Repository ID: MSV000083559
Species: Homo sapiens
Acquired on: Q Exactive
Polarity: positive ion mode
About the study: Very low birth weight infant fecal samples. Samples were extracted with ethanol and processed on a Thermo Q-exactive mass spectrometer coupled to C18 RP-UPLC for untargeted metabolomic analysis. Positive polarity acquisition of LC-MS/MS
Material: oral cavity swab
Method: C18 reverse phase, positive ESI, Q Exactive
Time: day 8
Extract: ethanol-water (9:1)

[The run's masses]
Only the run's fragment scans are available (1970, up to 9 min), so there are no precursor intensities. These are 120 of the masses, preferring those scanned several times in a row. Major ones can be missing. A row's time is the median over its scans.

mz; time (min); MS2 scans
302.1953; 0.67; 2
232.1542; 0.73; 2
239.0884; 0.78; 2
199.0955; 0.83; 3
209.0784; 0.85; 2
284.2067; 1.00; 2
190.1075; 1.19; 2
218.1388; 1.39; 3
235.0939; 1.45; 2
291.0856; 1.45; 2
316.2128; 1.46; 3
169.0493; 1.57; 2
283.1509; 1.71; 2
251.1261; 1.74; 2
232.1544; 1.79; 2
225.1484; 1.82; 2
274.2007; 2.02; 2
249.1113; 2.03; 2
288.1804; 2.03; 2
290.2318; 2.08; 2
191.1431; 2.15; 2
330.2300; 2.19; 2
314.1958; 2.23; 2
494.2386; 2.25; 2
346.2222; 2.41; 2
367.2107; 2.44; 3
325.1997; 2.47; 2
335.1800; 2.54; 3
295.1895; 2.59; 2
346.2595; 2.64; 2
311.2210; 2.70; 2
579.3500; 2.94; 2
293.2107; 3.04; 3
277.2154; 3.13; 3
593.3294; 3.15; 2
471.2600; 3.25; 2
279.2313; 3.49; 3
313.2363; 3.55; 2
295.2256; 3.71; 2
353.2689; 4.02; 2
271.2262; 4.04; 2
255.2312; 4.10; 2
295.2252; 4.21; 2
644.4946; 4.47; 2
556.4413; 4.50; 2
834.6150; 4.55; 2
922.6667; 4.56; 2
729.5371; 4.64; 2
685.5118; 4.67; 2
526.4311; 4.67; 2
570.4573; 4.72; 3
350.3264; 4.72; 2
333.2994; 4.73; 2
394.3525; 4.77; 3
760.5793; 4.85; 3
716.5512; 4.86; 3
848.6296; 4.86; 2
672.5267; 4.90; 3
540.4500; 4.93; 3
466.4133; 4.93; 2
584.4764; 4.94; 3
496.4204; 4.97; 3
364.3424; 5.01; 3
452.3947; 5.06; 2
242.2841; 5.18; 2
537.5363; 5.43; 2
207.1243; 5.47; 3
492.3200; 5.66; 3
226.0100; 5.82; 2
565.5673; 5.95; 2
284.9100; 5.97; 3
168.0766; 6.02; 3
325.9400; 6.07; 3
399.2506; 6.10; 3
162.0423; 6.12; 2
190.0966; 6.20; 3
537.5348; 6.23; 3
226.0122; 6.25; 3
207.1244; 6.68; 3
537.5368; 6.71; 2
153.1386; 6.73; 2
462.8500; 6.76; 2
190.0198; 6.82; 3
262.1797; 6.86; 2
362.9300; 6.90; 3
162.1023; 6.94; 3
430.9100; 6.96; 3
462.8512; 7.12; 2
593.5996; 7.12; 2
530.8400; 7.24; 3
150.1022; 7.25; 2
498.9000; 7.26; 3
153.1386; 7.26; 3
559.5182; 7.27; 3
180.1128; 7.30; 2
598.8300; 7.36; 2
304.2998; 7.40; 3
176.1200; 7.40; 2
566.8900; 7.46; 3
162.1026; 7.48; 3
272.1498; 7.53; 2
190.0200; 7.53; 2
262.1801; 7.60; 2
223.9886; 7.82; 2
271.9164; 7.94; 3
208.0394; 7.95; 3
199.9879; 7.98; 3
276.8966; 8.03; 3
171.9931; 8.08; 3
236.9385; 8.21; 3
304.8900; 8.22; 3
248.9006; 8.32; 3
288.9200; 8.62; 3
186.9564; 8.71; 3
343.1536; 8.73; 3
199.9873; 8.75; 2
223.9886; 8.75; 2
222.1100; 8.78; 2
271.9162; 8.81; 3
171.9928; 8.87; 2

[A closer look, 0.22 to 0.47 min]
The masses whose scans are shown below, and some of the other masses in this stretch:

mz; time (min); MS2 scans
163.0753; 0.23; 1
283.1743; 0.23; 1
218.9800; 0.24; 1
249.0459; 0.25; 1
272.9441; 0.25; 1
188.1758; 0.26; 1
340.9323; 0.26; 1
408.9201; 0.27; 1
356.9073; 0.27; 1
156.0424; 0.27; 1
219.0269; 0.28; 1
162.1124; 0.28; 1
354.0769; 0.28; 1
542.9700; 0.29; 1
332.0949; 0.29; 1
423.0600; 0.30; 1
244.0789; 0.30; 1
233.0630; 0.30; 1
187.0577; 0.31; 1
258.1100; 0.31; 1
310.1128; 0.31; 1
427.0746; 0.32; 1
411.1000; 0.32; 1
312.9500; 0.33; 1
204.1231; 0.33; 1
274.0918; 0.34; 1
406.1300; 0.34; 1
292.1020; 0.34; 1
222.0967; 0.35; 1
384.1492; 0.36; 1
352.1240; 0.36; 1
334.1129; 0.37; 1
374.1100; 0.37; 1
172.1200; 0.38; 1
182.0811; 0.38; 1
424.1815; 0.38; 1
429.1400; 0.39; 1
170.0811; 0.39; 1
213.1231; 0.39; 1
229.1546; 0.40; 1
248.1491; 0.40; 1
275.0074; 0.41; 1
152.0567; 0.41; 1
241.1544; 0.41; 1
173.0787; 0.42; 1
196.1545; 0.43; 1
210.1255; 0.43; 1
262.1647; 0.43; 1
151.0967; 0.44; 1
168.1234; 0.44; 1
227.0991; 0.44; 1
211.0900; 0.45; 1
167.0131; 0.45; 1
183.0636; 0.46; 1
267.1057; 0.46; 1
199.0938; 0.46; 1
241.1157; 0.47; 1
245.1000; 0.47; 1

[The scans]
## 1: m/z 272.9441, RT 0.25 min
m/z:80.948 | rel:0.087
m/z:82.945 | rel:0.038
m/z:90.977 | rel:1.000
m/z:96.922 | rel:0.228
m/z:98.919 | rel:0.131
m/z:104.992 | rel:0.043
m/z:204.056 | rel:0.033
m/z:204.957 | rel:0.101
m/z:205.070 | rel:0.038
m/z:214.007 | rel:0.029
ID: Reads as inorganic or metal-containing ion.

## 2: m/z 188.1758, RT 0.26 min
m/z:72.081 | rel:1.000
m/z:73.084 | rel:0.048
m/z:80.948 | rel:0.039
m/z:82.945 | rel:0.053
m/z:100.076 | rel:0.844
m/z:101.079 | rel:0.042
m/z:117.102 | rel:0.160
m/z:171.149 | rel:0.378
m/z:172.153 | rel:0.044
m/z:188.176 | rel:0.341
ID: N1-Acetylspermidine, C9H21N3O, [M+H]+, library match (level 2). SMILES CC(=O)NCCCNCCCCN. (Organic acids and derivatives > Carboximidic acids and derivatives).
Peak formulas, by exact mass:
  188.176 precursor
  171.149 C9H19N2O+ (loss of NH3)
  117.102 C5H13N2O+ (loss of C4H9N)
  100.076 C5H10NO+ (loss of C4H12N2)
  72.081 C4H10N+

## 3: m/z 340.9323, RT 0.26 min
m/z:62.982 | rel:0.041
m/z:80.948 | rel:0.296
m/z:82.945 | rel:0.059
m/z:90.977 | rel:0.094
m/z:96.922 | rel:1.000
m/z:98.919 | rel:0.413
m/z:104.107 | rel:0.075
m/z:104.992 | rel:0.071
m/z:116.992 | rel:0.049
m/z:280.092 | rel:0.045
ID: Reads as inorganic or metal-containing ion.

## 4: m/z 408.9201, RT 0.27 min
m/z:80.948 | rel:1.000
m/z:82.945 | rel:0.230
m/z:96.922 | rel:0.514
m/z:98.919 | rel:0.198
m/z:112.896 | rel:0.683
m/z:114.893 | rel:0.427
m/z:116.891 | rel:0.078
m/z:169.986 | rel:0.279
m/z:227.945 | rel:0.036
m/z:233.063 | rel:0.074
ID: Reads as inorganic or metal-containing ion.

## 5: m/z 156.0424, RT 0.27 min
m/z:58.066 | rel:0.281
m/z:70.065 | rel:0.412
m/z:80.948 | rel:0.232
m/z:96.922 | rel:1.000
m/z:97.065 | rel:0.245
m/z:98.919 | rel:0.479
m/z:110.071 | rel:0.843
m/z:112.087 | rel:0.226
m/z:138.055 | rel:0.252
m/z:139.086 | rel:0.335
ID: Ion formula probably C3H11NO4P+. The call may need more than this one scan. Much of the strong signal is not assigned to this ion.

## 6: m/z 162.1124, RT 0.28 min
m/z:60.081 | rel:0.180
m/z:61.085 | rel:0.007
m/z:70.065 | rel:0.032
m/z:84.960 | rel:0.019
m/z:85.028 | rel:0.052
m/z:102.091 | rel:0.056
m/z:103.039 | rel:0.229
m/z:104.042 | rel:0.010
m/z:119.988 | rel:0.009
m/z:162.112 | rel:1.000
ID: Ion formula C7H16NO3+; adduct and structure open.
Peak formulas, by exact mass:
  162.112 precursor
  103.039 C4H7O3+ (loss of C3H9N)
  102.091 C5H12NO+ (loss of C2H4O2)
  85.028 C4H5O2+
  70.065 C4H8N+ (loss of C3H8O3)
  60.081 C3H10N+

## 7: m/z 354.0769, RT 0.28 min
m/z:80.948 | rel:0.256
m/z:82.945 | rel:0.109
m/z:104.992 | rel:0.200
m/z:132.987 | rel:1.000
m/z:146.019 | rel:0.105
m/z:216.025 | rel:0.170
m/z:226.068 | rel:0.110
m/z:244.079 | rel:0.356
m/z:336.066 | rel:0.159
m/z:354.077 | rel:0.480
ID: Losses from the precursor: H2O to 336.066. Formula candidates: C10H16N3O11+ 0.36.

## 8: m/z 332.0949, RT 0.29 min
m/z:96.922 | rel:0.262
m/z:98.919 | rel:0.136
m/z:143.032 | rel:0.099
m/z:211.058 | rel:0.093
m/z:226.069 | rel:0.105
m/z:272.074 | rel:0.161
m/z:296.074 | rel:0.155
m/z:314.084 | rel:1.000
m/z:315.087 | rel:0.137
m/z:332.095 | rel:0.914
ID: [M+Na]+ of C11H19NO9. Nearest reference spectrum N-acetylneuraminate, CC(O)=NC1C(O)CC(O)(C(=O)O)OC1C(O)C(O)CO; the fit is partial, so an isomer is as likely. Belongs to Organic oxygen compounds > Organooxygen compounds.
Peak formulas, by exact mass:
  332.095 precursor
  314.084 C11H17NNaO8+ (loss of H2O)
  272.074 C9H15NNaO7+ (loss of C2H4O2)
  226.069 C8H13NNaO5+
  211.058 C8H12NaO5+
  143.032 C4H8NaO4+

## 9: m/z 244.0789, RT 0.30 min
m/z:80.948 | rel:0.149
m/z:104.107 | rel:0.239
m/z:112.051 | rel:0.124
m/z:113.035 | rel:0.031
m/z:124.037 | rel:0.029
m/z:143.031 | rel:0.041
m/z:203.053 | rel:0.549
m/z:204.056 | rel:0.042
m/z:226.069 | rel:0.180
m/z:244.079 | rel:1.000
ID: C8H15NNaO6+; most likely C8H15NO6 as [M+Na]+. No structure assigned. Likely class: Organooxygen compounds.
Chance of each structure for C8H15NO6 [M+Na]+:
  N-acetylglucosamine, CC(=O)NC1C(O)OC(CO)C(O)C1O: 0.06
  N#CCC(O)C(O)C(O)C(O)C(O)CO (in silico): 0.05
  N-Acetyl-D-Mannosamine, CC(=O)NC(C=O)C(O)C(O)C(O)CO: 0.04
  2-ethanimidoyl-6-(hydroxymethyl)oxane-2,3,4,5-tetrol, CC(=N)C1(O)OC(CO)C(O)C(O)C1O: 0.03
  not listed: 0.82
Peak formulas, by exact mass:
  244.079 precursor
  226.069 C8H13NNaO5+ (loss of H2O)
  203.053 C6H12NaO6+ (loss of C2H3N)
  143.031 C4H8NaO4+
  124.037 C4H7NNaO2+
  104.107 C5H14NO+

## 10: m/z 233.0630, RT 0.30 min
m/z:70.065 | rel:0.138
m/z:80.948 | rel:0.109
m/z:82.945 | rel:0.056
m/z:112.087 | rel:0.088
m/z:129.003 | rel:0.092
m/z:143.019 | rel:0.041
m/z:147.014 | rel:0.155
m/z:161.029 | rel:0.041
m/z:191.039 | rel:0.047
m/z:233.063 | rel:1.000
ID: Small ions: 70.065 C4H8N+.

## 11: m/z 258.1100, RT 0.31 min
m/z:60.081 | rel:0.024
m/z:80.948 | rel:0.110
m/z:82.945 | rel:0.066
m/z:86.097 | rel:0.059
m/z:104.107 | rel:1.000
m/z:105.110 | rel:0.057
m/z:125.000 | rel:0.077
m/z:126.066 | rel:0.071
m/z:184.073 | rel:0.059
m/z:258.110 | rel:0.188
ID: [M]+, C8H21NO6P, C(O)C(O)COP(=O)(O)OCC[N+](C)(C)C, Glycero-3-phosphocholine [level 2]. Class: Lipids and lipid-like molecules > Glycerophospholipids.
Peak formulas, by exact mass:
  258.110 precursor
  184.073 C5H15NO4P+ (loss of C3H6O2)
  125.000 C2H6O4P+
  104.107 C5H14NO+
  86.097 C5H12N+
  60.081 C3H10N+

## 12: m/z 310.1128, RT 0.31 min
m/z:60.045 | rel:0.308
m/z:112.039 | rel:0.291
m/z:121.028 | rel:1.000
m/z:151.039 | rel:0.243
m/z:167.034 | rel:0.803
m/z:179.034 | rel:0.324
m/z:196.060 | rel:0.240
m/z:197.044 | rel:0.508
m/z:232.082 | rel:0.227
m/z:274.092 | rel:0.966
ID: Appears at about the same time as scan 8, and together they fit one molecule, C11H19NO9, as [M+Na]+ there and [M+H]+ here. Level 2: N-acetylneuraminate | C11H19NO9 | [M+H]+ | CC(O)=NC1C(O)CC(O)(C(=O)O)OC1C(O)C(O)CO Ambiguous: Aceneuramic acid (CC(=O)NC(C(O)CC(=O)C(=O)O)C(O)C(O)C(O)CO) fits too. Class: Organic oxygen compounds > Organooxygen compounds.
Peak formulas, by exact mass:
  274.092 C11H16NO7+ (loss of 2 H2O)
  232.082 C9H14NO6+ (loss of C2H6O3)
  197.044 C9H9O5+
  196.060 C9H10NO4+
  179.034 C9H7O4+
  167.034 C8H7O4+
  151.039 C8H7O3+
  121.028 C7H5O2+
  112.039 C5H6NO2+
  60.045 C2H6NO+

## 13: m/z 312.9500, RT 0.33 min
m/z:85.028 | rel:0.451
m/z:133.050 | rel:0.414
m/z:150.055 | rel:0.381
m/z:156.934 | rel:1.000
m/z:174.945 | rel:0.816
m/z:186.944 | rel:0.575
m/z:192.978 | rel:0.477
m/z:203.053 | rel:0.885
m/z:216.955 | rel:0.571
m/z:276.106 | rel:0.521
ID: Small ions: 85.028 C4H5O2+.

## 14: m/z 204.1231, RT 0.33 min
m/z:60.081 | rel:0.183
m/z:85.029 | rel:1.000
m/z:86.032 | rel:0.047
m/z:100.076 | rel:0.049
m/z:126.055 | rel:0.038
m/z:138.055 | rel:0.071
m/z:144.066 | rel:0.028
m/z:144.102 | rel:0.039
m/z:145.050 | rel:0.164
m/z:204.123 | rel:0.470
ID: [M]+ of Acetylcarnitine (C9H18NO4); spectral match. CC(=O)OC(CC(=O)O)C[N+](C)(C)C. Belongs to Lipids and lipid-like molecules / Fatty Acyls.
Peak formulas, by exact mass:
  204.123 precursor
  145.050 C6H9O4+ (loss of C3H9N)
  144.102 C7H14NO2+ (loss of C2H4O2)
  85.029 C4H5O2+ acylcarnitine marker
  60.081 C3H10N+ protonated trimethylamine

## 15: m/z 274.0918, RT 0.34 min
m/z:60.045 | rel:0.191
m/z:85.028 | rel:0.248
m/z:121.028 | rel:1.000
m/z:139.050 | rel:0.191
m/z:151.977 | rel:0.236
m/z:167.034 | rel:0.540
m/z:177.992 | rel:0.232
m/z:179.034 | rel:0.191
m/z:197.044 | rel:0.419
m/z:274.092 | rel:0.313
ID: Elutes with scan 12, and the two masses fit one molecule, C11H19NO9, as [M+H]+ there and [M+H-2H2O]+ here. The ion is then C11H16NO7+.
Peak formulas, by exact mass:
  274.092 precursor
  197.044 C9H9O5+ (loss of C2H7NO2)
  179.034 C9H7O4+
  167.034 C8H7O4+
  121.028 C7H5O2+
  85.028 C4H5O2+
  60.045 C2H6NO+

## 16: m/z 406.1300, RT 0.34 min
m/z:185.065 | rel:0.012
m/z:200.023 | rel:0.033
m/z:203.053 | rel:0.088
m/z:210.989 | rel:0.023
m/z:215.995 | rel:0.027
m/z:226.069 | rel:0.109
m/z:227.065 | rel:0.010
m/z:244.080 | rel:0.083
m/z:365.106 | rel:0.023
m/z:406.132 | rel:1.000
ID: C14H25NNaO11+; most likely C14H25NO11 as [M+Na]+. No structure assigned. Likely class: Organooxygen compounds.
Chance of each structure for C14H25NO11 [M+Na]+:
  CC(=O)NC1C(CO)OC(O)C(O)C1OC1OC(CO)C(O)C(O)C1O: 0.12
  Glycan Lacto-N-biose, CC(=O)NC1C(O)OC(CO)C(O)C1OC1OC(CO)C(O)C(O)C1O: 0.08
  GlcNAcbeta1-3Galbeta, CC(=O)NC1C(OC2C(O)C(O)OC(CO)C2O)OC(CO)C(O)C1O: 0.07
  beta-GalNAc-(1->4)-Gal, CC(=O)NC1C(OC2C(CO)OC(O)C(O)C2O)OC(CO)C(O)C1O: 0.07
  Gal.beta.1-4GlcNAc, CC(=O)NC1C(O)OC(CO)C(OC2OC(CO)C(O)C(O)C2O)C1O: 0.04
  not listed: 0.62
Peak formulas, by exact mass:
  406.132 precursor
  244.080 C8H15NNaO6+
  226.069 C8H13NNaO5+
  203.053 C6H12NaO6+
  185.065 C5H13O7+

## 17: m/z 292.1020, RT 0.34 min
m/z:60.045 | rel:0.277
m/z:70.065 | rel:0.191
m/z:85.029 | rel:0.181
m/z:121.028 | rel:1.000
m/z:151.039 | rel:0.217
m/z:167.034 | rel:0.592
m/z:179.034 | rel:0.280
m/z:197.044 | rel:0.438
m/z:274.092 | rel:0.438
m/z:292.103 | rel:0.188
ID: Elutes with scan 12, and together they fit one molecule, C11H19NO9, as [M+H]+ there and [M+H-H2O]+ here. That would make the ion C11H18NO8+.
Peak formulas, by exact mass:
  292.103 precursor
  274.092 C11H16NO7+ (loss of H2O)
  197.044 C9H9O5+
  179.034 C9H7O4+
  167.034 C8H7O4+
  151.039 C8H7O3+
  121.028 C7H5O2+
  85.029 C4H5O2+
  70.065 C4H8N+
  60.045 C2H6NO+

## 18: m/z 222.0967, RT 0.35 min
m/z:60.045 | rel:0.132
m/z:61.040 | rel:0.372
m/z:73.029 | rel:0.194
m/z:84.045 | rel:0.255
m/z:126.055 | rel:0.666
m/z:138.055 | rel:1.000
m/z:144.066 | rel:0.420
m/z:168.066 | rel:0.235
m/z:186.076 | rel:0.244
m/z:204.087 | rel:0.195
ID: Elutes with scan 9, and the two masses fit one molecule, C8H15NO6, as [M+Na]+ there and [M+H]+ here. Likely N-acetylglucosamine, CC(=O)NC1C(O)OC(CO)C(O)C1O or a close isomer (C8H15NO6, [M+H]+). Likely class: Organooxygen compounds.
Peak formulas, by exact mass:
  204.087 C8H14NO5+ (loss of H2O)
  186.076 C8H12NO4+ (loss of 2 H2O)
  168.066 C8H10NO3+ (loss of 3 H2O)
  144.066 C6H10NO3+ (loss of C2H6O3)
  138.055 C7H8NO2+
  126.055 C6H8NO2+
  84.045 C4H6NO+
  73.029 C3H5O2+
  60.045 C2H6NO+

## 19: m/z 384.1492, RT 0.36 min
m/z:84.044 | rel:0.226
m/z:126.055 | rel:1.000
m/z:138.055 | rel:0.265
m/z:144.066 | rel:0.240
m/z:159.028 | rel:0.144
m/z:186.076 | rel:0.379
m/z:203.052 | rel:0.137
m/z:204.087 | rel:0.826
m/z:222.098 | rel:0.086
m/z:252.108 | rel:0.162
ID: Appears at about the same time as scan 16, and the two masses fit one molecule, C14H25NO11, as [M+Na]+ there and [M+H]+ here. Gal.beta.1-4GlcNAc, CC(=O)NC1C(O)OC(CO)C(OC2OC(CO)C(O)C(O)C2O)C1O or a close isomer (C14H25NO11, [M+H]+). Likely class: Organooxygen compounds.
Chance of each structure for C14H25NO11 [M+H]+:
  Gal.beta.1-4GlcNAc, CC(=O)NC1C(O)OC(CO)C(OC2OC(CO)C(O)C(O)C2O)C1O: 0.26
  Glycan Lacto-N-biose, CC(=O)NC1C(O)OC(CO)C(O)C1OC1OC(CO)C(O)C(O)C1O: 0.14
  beta-Galp-(1->6)-GlcNAcp, CC(=O)NC1C(O)OC(COC2OC(CO)C(O)C(O)C2O)C(O)C1O: 0.07
  beta-GalpNAc-(1->2)-Galp, CC(=O)NC1C(OC2C(O)OC(CO)C(O)C2O)OC(CO)C(O)C1O: 0.03
  not listed: 0.50
Peak formulas, by exact mass:
  252.108 C9H18NO7+
  222.098 C8H16NO6+
  204.087 C8H14NO5+
  186.076 C8H12NO4+
  159.028 C6H7O5+
  144.066 C6H10NO3+
  138.055 C7H8NO2+
  126.055 C6H8NO2+
  84.044 C4H6NO+

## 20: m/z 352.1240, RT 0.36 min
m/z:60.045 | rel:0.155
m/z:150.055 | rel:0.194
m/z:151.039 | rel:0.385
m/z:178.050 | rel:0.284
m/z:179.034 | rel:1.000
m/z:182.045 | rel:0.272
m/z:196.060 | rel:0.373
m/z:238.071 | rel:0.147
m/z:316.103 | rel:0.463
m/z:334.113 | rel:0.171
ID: Tentatively N-Acetyl-9-O-acetylneuraminic acid, CC(=O)NC1C(O)CC(O)(C(=O)O)OC1C(O)C(O)COC(C)=O or a related isomer (C13H21NO10, [M+H]+). Likely class: Organooxygen compounds.
Chance of each structure for C13H21NO10 [M+H]+:
  N-Acetyl-9-O-acetylneuraminic acid, CC(=O)NC1C(O)CC(O)(C(=O)O)OC1C(O)C(O)COC(C)=O: 0.38
  7-O-Acetyl-N-acetylneuraminic acid, CC(=O)NC1C(O)CC(O)(C(=O)O)OC1C(OC(C)=O)C(O)CO: 0.07
  CC(=O)OCC(O)C(O)C1OC(O)(C(=O)O)CC(O)(C(C)=O)C1N: 0.04
  CC(=O)NC1C(OC(C)=O)CC(O)(C(=O)O)OC1C(O)C(O)CO: 0.04
  not listed: 0.47
Peak formulas, by exact mass:
  334.113 C13H20NO9+ (loss of H2O)
  316.103 C13H18NO8+ (loss of 2 H2O)
  238.071 C11H12NO5+
  182.045 C8H8NO4+
  179.034 C9H7O4+
  178.050 C9H8NO3+
  151.039 C8H7O3+
  150.055 C8H8NO2+
  60.045 C2H6NO+

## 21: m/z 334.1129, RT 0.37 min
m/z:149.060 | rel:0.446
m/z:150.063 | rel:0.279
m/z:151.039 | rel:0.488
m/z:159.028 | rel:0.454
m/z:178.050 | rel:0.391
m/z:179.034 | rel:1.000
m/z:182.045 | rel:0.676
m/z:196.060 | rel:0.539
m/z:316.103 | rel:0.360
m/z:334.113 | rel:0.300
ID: Elutes with scan 20, and the two masses fit one molecule, C13H21NO10, as [M+H]+ there and [M+H-H2O]+ here. So this ion is probably C13H20NO9+.
Peak formulas, by exact mass:
  334.113 precursor
  316.103 C13H18NO8+ (loss of H2O)
  196.060 C9H10NO4+
  182.045 C8H8NO4+
  179.034 C9H7O4+
  178.050 C9H8NO3+
  159.028 C6H7O5+
  151.039 C8H7O3+
  149.060 C9H9O2+

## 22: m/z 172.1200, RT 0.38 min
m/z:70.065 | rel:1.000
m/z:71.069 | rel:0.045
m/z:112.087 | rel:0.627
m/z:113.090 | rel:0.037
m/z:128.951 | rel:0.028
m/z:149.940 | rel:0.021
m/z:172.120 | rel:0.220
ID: C6H14N5O+; most likely C6H13N5O as [M+H]+. No structure assigned.
Peak formulas, by exact mass:
  172.120 precursor
  112.087 C5H10N3+ (loss of CH4N2O)
  70.065 C4H8N+

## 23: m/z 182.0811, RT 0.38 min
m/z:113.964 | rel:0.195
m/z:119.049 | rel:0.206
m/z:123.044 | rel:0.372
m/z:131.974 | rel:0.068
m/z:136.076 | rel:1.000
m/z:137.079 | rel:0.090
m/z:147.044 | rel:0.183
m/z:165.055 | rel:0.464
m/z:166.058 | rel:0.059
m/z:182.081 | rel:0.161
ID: Level 2: Tyrosine | C9H11NO3 | [M+H]+ | NC(Cc1ccc(O)cc1)C(=O)O. Class: Organic acids and derivatives / Carboxylic acids and derivatives.
Peak formulas, by exact mass:
  182.081 precursor
  165.055 C9H9O3+ (loss of NH3)
  147.044 C9H7O2+ (loss of H2O + NH3)
  136.076 C8H10NO+ (loss of CH2O2)
  123.044 C7H7O2+ (loss of C2H5NO)
  119.049 C8H7O+ (loss of CH5NO2)

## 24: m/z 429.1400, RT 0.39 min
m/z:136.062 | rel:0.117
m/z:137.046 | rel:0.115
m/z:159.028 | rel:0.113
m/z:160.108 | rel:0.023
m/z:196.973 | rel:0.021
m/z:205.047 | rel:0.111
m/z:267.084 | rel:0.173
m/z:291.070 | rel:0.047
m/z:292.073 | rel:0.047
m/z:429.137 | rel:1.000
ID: Ion formula probably C19H25O11+. A better scan would help confirm this.

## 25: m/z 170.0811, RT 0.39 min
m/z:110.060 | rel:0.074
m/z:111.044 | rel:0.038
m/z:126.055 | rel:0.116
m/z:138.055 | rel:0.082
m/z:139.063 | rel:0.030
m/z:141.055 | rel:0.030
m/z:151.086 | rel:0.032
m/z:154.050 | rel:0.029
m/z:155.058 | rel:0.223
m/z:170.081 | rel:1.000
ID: Ion formula C8H12NO3+; adduct and structure open.
Peak formulas, by exact mass:
  170.081 precursor
  155.058 C7H9NO3+•
  154.050 C7H8NO3+ (loss of CH4)
  141.055 C7H9O3+ (loss of CH3N)
  139.063 C7H9NO2+•
  138.055 C7H8NO2+ (loss of CH4O)
  126.055 C6H8NO2+ (loss of C2H4O)
  111.044 C6H7O2+ (loss of C2H5NO)
  110.060 C6H8NO+ (loss of C2H4O2)

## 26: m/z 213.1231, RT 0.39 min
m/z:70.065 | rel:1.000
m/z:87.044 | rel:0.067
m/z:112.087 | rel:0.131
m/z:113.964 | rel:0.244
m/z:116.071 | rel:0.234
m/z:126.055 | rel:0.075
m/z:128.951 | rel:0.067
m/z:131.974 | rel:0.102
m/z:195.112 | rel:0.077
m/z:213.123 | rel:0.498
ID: Tentatively Pro-Pro, O=C(O)C1CCCN1C(=O)C1CCCN1 or a related isomer (C10H16N2O3, [M+H]+). Likely class: Carboxylic acids and derivatives.
Peak formulas, by exact mass:
  213.123 precursor
  195.112 C10H15N2O2+ (loss of H2O)
  126.055 C6H8NO2+ (loss of C4H9NO)
  116.071 C5H10NO2+ (loss of C5H7NO)
  87.044 C4H7O2+
  70.065 C4H8N+

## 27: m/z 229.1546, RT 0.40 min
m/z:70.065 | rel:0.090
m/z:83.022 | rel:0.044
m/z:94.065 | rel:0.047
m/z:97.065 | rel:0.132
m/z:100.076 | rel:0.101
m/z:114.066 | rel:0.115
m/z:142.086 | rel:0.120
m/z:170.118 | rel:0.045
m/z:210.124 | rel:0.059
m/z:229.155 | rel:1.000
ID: C11H21N2O3+; most likely C11H20N2O3 as [M+H]+. No structure assigned.
Chance of each structure for C11H20N2O3 [M+H]+:
  CC(N)C1CCC(C(=O)N2CCOCC2)O1: 0.10
  not listed: 0.90
Peak formulas, by exact mass:
  229.155 precursor
  170.118 C9H16NO2+ (loss of C2H5NO)
  142.086 C7H12NO2+ (loss of C4H9NO)
  100.076 C5H10NO+
  97.065 C6H9O+
  94.065 C6H8N+
  70.065 C4H8N+

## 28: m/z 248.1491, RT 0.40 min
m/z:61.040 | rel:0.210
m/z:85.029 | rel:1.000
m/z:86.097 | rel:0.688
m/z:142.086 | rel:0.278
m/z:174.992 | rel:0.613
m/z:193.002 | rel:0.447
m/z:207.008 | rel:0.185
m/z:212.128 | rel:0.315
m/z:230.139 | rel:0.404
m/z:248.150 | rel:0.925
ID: Lipid: CAR 4:0;O (C11H21NO5, [M+H]+).
Peak formulas, by exact mass:
  248.150 precursor
  230.139 C11H20NO4+ (loss of H2O)
  212.128 C11H18NO3+ (loss of 2 H2O)
  142.086 C7H12NO2+
  86.097 C5H12N+
  85.029 C4H5O2+

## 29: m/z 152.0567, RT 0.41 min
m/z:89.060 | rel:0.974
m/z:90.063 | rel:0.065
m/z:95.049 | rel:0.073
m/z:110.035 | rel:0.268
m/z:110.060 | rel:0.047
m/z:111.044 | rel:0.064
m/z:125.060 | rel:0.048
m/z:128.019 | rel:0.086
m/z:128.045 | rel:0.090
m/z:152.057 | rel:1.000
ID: Ion formula C5H6N5O+; adduct and structure open.

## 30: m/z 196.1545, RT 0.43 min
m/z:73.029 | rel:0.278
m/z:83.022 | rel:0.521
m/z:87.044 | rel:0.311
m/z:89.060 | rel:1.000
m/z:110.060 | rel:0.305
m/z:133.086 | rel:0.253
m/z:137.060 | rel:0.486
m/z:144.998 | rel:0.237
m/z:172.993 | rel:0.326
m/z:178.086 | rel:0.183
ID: Ion formula probably C8H22NO4+.

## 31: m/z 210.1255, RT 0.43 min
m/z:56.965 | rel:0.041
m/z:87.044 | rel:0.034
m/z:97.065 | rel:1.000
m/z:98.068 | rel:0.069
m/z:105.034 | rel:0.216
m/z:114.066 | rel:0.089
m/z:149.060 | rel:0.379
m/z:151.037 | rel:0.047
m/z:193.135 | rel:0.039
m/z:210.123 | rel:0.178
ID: C10H16N3O2+; most likely C10H15N3O2 as [M+H]+. No structure assigned.
Peak formulas, by exact mass:
  210.123 precursor
  149.060 C9H9O2+ (loss of CH7N3)
  114.066 C4H8N3O+ (loss of C6H8O)
  105.034 C7H5O+
  97.065 C6H9O+

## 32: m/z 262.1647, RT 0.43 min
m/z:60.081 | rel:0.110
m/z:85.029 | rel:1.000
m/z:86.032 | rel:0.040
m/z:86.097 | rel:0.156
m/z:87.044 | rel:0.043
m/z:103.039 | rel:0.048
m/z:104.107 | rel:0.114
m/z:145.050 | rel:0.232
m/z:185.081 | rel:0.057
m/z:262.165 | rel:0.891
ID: Lipid: CAR 5:0;O (C12H23NO5, [M+H]+).
Peak formulas, by exact mass:
  262.165 precursor
  185.081 C9H13O4+
  145.050 C6H9O4+
  104.107 C5H14NO+
  103.039 C4H7O3+
  87.044 C4H7O2+
  86.097 C5H12N+
  85.029 C4H5O2+
  60.081 C3H10N+

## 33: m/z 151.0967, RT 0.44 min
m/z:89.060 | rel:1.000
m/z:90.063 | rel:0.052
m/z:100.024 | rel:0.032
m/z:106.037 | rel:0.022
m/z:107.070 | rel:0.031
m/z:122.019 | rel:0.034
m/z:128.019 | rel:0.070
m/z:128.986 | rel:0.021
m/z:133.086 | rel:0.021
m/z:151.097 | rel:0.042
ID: C6H15O4+; most likely C6H14O4 as [M+H]+. No structure assigned. A better scan would help confirm this.
Chance of each structure for C6H14O4 [M+H]+:
  Triethylene glycol, OCCOCCOCCO: 0.29
  1,2-bis(methoxymethoxy)ethane, COCOCCOCOC: 0.03
  not listed: 0.68
Peak formulas, by exact mass:
  151.097 precursor
  89.060 C4H9O2+ (loss of C2H6O2)

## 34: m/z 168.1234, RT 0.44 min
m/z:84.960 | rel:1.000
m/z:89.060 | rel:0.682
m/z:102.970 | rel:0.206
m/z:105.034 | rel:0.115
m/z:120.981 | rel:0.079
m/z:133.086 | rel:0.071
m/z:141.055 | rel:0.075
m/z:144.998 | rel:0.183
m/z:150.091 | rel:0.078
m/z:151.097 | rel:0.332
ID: Comes out with scan 33, and together they fit one molecule, C6H14O4, as [M+H]+ there and [M+NH4]+ here. The ion is then C6H18NO4+.

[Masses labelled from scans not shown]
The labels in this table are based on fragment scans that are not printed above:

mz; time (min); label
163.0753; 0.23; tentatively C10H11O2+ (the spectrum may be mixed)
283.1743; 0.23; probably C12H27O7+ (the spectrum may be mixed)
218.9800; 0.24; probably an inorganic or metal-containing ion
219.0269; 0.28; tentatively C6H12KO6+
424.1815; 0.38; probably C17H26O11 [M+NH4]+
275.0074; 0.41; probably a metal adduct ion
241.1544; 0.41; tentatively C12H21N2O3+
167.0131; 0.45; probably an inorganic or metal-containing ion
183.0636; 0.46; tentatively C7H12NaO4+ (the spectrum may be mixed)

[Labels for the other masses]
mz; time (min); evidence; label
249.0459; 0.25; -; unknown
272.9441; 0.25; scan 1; probably an inorganic or metal-containing ion
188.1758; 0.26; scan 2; putatively N1-Acetylspermidine, C9H21N3O [M+H]+
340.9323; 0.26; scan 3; probably an inorganic or metal-containing ion
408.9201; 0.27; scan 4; probably an inorganic or metal-containing ion
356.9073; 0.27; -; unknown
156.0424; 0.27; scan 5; tentatively C3H11NO4P+ (the spectrum may be mixed)
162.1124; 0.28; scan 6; C7H16NO3+
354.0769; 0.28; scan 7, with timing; probably [M+2Na-H]+ of the molecule that gives 310.1128 (putatively N-acetylneuraminate or an isomer)
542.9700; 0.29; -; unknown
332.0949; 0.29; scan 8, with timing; probably [M+Na]+ of the molecule that gives 310.1128 (putatively N-acetylneuraminate or an isomer)
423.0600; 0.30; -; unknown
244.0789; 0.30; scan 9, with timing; probably [M+Na]+ of the molecule that gives 222.0967 (likely N-acetylglucosamine or an isomer)
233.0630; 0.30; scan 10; unknown
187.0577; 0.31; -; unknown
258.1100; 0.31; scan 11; putatively Glycero-3-phosphocholine, C8H21NO6P [M]+
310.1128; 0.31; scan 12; putatively N-acetylneuraminate or an isomer, C11H19NO9 [M+H]+
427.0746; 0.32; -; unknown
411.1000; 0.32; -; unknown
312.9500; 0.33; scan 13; unknown
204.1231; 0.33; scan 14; putatively Acetylcarnitine, C9H18NO4 [M]+
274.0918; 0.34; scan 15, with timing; probably [M+H-2H2O]+ of the molecule that gives 310.1128 (putatively N-acetylneuraminate or an isomer)
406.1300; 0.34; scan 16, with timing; probably [M+Na]+ of the molecule that gives 384.1492 (Gal.beta.1-4GlcNAc or an isomer)
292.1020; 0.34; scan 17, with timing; probably [M+H-H2O]+ of the molecule that gives 310.1128 (putatively N-acetylneuraminate or an isomer)
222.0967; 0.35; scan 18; likely N-acetylglucosamine or an isomer, C8H15NO6 [M+H]+
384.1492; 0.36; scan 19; Gal.beta.1-4GlcNAc or an isomer, C14H25NO11 [M+H]+
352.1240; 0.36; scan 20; tentatively N-Acetyl-9-O-acetylneuraminic acid or an isomer, C13H21NO10 [M+H]+
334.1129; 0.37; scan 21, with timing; probably [M+H-H2O]+ of the molecule that gives 352.1240 (tentatively N-Acetyl-9-O-acetylneuraminic acid or an isomer)
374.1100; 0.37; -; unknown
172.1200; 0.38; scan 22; probably C6H13N5O [M+H]+
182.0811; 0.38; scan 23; putatively Tyrosine, C9H11NO3 [M+H]+
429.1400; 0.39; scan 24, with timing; tentatively C19H25O11+, though it may just be [M+Na]+ of the molecule that gives 424.1815 (C17H26O11)
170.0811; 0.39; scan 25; C8H12NO3+
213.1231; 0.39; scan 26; tentatively Pro-Pro or an isomer, C10H16N2O3 [M+H]+
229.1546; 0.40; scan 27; probably C11H20N2O3 [M+H]+
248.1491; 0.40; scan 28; CAR 4:0;O, C11H21NO5 [M+H]+
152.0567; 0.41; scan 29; probably C5H6N5O+
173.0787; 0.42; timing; probably [M+Na]+ of the molecule that gives 151.0967 (C6H14O4)
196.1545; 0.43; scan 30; tentatively C8H22NO4+
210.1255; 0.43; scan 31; probably C10H15N3O2 [M+H]+
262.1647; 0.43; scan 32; CAR 5:0;O, C12H23NO5 [M+H]+
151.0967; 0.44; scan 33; probably C6H14O4 [M+H]+
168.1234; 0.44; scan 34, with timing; probably [M+NH4]+ of the molecule that gives 151.0967 (C6H14O4)
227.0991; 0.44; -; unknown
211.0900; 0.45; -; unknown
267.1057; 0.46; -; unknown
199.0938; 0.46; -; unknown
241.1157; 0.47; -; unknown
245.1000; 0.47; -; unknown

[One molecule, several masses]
- At 0.31 min, 5 masses probably come from one molecule, putatively N-acetylneuraminate or an isomer (C11H19NO9): 310.1128 [M+H]+, 332.0949 [M+Na]+, 292.1020 [M+H-H2O]+, 274.0918 [M+H-2H2O]+ and 354.0769 [M+2Na-H]+.
- At 0.35 min, 2 masses probably come from one molecule, likely N-acetylglucosamine or an isomer (C8H15NO6): 222.0967 [M+H]+ and 244.0789 [M+Na]+.
- At 0.36 min, 2 masses probably come from one molecule, Gal.beta.1-4GlcNAc or an isomer (C14H25NO11): 384.1492 [M+H]+ and 406.1300 [M+Na]+.
- At 0.36 min, 2 masses probably come from one molecule, tentatively N-Acetyl-9-O-acetylneuraminic acid or an isomer (C13H21NO10): 352.1240 [M+H]+ and 334.1129 [M+H-H2O]+.
- At 0.44 min, 3 masses probably come from one molecule, C6H14O4: 151.0967 [M+H]+, 173.0787 [M+Na]+ and 168.1234 [M+NH4]+.